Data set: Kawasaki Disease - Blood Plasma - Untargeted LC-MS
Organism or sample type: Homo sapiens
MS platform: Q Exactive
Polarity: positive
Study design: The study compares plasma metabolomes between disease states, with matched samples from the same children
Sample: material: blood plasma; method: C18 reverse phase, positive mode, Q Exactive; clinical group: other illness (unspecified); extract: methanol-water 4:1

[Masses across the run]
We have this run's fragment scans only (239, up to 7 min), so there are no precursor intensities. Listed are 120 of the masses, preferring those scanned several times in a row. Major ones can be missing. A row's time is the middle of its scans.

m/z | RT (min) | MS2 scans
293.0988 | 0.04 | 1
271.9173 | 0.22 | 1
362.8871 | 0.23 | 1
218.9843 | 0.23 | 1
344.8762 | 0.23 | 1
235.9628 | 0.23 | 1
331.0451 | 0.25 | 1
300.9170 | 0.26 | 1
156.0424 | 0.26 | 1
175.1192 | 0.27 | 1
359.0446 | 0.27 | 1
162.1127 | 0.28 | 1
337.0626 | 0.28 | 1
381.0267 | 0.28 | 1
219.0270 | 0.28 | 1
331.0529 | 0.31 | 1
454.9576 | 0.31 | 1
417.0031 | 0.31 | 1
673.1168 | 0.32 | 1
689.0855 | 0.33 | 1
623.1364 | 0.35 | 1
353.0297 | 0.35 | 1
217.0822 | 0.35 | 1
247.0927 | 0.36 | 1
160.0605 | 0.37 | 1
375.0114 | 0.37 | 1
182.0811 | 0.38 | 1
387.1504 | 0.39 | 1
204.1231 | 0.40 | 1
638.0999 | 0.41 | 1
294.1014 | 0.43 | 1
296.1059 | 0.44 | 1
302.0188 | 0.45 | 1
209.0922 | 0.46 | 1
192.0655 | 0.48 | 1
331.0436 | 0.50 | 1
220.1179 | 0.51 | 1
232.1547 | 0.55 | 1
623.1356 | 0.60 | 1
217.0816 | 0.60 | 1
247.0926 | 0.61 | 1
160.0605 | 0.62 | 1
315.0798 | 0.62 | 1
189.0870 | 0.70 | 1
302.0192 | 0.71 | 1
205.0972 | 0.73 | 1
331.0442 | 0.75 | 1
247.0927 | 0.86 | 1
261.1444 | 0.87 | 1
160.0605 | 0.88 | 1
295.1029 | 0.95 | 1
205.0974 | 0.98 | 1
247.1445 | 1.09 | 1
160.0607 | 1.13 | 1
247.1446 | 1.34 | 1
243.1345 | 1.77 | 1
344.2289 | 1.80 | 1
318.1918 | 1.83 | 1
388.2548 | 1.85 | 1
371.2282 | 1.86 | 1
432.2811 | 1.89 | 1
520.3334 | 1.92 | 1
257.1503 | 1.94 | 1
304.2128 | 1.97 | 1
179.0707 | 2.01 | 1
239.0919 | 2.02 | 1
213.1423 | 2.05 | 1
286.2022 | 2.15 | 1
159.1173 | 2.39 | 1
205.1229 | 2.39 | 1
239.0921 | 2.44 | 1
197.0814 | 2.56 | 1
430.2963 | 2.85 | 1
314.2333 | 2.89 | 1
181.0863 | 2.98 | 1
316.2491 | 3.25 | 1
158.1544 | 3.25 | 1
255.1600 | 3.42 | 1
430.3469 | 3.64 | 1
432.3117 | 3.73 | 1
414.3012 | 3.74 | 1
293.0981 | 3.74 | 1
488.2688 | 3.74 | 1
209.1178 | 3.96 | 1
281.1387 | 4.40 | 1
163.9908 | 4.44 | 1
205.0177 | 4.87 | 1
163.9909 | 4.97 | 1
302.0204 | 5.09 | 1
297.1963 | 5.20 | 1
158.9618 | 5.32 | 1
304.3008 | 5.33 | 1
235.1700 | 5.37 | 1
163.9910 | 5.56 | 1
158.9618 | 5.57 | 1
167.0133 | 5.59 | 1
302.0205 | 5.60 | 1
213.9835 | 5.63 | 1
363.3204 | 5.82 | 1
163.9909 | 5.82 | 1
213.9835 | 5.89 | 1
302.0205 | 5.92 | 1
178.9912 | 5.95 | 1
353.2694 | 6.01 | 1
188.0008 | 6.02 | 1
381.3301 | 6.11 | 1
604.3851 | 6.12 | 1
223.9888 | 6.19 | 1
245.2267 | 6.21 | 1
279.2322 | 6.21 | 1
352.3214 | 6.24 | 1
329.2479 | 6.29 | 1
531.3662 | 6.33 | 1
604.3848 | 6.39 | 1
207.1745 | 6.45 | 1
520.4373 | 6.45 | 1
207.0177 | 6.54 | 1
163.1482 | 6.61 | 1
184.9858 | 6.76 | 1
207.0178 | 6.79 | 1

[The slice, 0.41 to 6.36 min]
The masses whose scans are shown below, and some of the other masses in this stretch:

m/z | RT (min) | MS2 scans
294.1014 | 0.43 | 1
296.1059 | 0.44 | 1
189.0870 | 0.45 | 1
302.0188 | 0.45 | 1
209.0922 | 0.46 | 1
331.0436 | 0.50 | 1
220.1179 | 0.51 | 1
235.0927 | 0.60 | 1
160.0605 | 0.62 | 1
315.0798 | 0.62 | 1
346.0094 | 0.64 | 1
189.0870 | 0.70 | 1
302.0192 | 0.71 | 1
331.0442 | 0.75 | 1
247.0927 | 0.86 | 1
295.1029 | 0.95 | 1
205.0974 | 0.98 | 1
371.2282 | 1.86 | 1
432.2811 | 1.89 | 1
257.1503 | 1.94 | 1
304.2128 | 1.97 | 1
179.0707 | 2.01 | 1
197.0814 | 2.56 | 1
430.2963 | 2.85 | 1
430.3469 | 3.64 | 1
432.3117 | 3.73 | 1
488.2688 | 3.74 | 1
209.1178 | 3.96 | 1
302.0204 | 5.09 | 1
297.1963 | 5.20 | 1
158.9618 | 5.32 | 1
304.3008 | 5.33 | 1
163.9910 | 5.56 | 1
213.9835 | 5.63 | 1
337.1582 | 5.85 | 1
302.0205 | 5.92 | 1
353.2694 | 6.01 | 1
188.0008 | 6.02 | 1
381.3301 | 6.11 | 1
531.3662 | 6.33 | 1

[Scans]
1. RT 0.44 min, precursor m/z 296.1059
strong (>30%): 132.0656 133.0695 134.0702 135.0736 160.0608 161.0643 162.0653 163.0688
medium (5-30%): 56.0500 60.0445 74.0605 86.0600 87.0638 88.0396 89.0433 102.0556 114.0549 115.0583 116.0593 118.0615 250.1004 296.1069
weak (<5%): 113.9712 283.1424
Low-mass fragments fit 132.0656 C5H10NO3+, 114.0549 C5H8NO2+, 102.0556 C4H8NO2+, 88.0396 C3H6NO2+, 86.0600 C4H8NO+, 74.0605 C3H8NO+, 60.0445 C2H6NO+, 56.0500 C3H6N+.

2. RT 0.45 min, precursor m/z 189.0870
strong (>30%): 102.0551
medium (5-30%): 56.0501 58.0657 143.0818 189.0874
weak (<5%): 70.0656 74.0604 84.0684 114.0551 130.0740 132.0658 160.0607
Tentatively 2-[3-(carboxymethyl)imidazolidin-1-yl]acetic acid, O=C(O)CN1CCN(CC(=O)O)C1 (C7H12N2O4, [M+H]+).
Fragment ions:
  56.0501 = C3H6N+
  58.0657 = C3H8N+
  102.0551 = C4H8NO2+
  114.0551 = C5H8NO2+
  143.0818 = C6H11N2O2+
  189.0874 = C7H13N2O4+ precursor
Candidates for C7H12N2O4 [M+H]+, with the chance of each:
  2-[3-(carboxymethyl)imidazolidin-1-yl]acetic acid, O=C(O)CN1CCN(CC(=O)O)C1, p=0.63
  none of these, p=0.37

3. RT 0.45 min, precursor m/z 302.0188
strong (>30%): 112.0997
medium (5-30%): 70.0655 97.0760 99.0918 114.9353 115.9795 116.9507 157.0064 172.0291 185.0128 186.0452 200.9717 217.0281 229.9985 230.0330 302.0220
Low-mass fragments fit 99.0918 C5H11N2+, 97.0760 C5H9N2+, 70.0655 C4H8N+. Often a marker: 70.0655 (proline immonium); isomers are possible.

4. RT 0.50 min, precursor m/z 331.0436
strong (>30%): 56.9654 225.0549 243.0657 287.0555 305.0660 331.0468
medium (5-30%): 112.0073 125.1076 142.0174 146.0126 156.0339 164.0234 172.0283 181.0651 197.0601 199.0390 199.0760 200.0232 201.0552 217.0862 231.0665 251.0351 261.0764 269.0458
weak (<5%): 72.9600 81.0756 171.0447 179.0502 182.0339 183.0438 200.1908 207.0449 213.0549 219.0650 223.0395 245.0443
Ranked ion formulas (unconfirmed): C16H11O8+ 0.15. Low-mass fragments fit 125.1076 C7H13N2+.

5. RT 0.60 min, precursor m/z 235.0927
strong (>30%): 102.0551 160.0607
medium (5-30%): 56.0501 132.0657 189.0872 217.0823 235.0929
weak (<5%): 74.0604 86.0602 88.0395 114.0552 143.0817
Likely Ethylenediaminetriacetic acid, O=C(O)CNCCN(CC(=O)O)CC(=O)O (C8H14N2O6, [M+H]+). Likely class: Carboxylic acids and derivatives.
Fragment ions:
  56.0501 = C3H6N+
  102.0551 = C4H8NO2+
  132.0657 = C5H10NO3+
  160.0607 = C6H10NO4+
  189.0872 = C7H13N2O4+
  217.0823 = C8H13N2O5+
  235.0929 = C8H15N2O6+ precursor
Candidates for C8H14N2O6 [M+H]+, with the chance of each:
  Ethylenediaminetriacetic acid, O=C(O)CNCCN(CC(=O)O)CC(=O)O, p=0.71
  none of these, p=0.29

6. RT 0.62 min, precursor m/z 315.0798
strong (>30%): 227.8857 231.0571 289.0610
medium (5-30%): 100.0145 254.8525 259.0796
Ion formula probably C10H16N2NaO8+. This scan alone may not settle the call. Much of the strong signal is not assigned to this ion.

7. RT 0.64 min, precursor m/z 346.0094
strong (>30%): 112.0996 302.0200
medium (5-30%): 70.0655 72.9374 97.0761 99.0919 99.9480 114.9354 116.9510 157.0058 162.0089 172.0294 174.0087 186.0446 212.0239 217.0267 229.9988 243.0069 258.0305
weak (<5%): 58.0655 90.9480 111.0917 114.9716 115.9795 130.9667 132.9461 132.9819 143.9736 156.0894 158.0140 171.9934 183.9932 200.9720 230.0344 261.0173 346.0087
Losses from the precursor: CO2 to 302.0200. Low-mass fragments fit 99.0919 C5H11N2+, 97.0761 C5H9N2+, 70.0655 C4H8N+. Often a marker: 70.0655 (proline immonium); isomers are possible.

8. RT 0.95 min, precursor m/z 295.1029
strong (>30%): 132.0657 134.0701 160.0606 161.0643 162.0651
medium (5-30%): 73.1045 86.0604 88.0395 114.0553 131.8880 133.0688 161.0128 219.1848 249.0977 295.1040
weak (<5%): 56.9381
Low-mass fragments fit 132.0657 C5H10NO3+, 114.0553 C5H8NO2+, 88.0395 C3H6NO2+, 86.0604 C4H8NO+.

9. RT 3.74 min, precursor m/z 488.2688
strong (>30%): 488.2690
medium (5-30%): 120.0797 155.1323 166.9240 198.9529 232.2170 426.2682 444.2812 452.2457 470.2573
Losses from the precursor: H2O to 470.2573, 2 H2O to 452.2457.

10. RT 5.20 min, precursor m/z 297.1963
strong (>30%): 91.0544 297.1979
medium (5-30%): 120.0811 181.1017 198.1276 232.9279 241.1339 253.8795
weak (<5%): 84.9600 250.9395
Likely 1,1-dibenzyl-3-tert-butylurea, CC(C)(C)NC(=O)N(Cc1ccccc1)Cc1ccccc1 (C19H24N2O, [M+H]+). Likely class: Benzene and substituted derivatives.
Fragment ions:
  91.0544 = C7H7+ benzyl/tropylium
  120.0811 = C8H10N+
  181.1017 = C14H13+
  198.1276 = C14H16N+
  241.1339 = C15H17N2O+
  297.1979 = C19H25N2O+ precursor
Candidates for C19H24N2O [M+H]+, with the chance of each:
  1,1-dibenzyl-3-tert-butylurea, CC(C)(C)NC(=O)N(Cc1ccccc1)Cc1ccccc1, p=0.78
  none of these, p=0.22

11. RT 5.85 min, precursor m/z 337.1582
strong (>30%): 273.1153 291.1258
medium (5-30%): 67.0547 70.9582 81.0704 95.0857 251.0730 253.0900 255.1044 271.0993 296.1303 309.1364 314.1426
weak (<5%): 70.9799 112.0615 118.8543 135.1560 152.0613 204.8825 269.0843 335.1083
Low-mass fragments fit 95.0857 C7H11+, 81.0704 C6H9+, 67.0547 C5H7+.

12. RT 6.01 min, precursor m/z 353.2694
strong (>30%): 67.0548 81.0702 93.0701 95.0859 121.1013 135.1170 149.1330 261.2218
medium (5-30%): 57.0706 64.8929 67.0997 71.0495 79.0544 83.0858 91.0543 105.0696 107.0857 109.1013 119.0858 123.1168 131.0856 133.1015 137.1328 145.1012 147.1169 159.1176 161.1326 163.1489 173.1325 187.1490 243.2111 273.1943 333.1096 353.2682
A weak lead: MG 18:3, C21H36O4, [M+H]+.
Fragment ions:
  57.0706 = C4H9+
  67.0548 = C5H7+
  71.0495 = C4H7O+
  79.0544 = C6H7+
  81.0702 = C6H9+
  83.0858 = C6H11+
  91.0543 = C7H7+
  93.0701 = C7H9+
  95.0859 = C7H11+
  105.0696 = C8H9+
  107.0857 = C8H11+
  109.1013 = C8H13+
  119.0858 = C9H11+
  121.1013 = C9H13+
  123.1168 = C9H15+
  131.0856 = C10H11+
  133.1015 = C10H13+
  135.1170 = C10H15+
  137.1328 = C10H17+
  145.1012 = C11H13+
  147.1169 = C11H15+
  149.1330 = C11H17+
  159.1176 = C12H15+
  161.1326 = C12H17+
  163.1489 = C12H19+
  173.1325 = C13H17+
  187.1490 = C14H19+
  243.2111 = C18H27+
  261.2218 = C18H29O+
  353.2682 = C21H37O4+ precursor

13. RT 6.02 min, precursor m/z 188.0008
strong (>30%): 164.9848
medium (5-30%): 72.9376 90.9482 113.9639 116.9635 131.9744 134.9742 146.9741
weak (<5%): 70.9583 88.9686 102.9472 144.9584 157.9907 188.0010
Likely inorganic or metal-containing ion.

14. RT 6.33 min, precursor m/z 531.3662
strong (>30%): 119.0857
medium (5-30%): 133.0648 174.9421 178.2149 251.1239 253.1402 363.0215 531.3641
Ion formula probably C30H52NaO6+.
Fragment ions:
  119.0857 = C9H11+
  133.0648 = C9H9O+
  253.1402 = C12H22NaO4+
  531.3641 = C30H52NaO6+ precursor

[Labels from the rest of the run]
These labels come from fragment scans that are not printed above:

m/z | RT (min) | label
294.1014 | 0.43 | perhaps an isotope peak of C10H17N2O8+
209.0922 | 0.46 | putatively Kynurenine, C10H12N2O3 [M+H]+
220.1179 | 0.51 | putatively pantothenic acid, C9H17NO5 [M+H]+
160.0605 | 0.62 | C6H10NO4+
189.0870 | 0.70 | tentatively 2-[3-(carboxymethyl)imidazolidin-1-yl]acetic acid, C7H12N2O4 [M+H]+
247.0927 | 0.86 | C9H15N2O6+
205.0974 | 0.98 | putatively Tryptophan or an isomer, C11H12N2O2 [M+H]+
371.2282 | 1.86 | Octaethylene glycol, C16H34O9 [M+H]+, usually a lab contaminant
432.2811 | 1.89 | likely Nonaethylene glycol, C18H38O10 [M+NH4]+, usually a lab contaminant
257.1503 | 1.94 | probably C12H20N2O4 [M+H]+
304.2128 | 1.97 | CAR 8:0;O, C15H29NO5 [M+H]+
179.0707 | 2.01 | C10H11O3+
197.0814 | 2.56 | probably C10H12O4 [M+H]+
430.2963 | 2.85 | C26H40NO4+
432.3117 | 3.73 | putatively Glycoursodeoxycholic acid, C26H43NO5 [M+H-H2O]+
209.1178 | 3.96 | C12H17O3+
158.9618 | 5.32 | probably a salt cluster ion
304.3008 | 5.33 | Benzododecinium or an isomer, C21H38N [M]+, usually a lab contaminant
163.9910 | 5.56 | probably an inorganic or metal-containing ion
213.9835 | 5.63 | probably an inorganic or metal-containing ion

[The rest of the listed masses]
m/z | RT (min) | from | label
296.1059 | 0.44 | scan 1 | unknown
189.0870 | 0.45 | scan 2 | tentatively 2-[3-(carboxymethyl)imidazolidin-1-yl]acetic acid, C7H12N2O4 [M+H]+
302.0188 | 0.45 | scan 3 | unknown
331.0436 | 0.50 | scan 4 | unknown
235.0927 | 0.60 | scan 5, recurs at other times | likely Ethylenediaminetriacetic acid, C8H14N2O6 [M+H]+ (perhaps background, or a peak's tail)
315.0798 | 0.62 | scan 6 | tentatively C10H16N2NaO8+ (the spectrum may be mixed)
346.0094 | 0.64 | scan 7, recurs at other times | unknown (perhaps background, or a peak's tail)
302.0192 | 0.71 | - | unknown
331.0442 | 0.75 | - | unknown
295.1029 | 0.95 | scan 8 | unknown
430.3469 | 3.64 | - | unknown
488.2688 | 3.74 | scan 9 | unknown
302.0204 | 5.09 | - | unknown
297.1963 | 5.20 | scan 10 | likely 1,1-dibenzyl-3-tert-butylurea, C19H24N2O [M+H]+
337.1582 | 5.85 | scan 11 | unknown
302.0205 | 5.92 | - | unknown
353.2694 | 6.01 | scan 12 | tentatively MG 18:3, C21H36O4 [M+H]+
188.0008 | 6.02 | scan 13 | probably an inorganic or metal-containing ion
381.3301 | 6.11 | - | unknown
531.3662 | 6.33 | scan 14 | tentatively C30H52NaO6+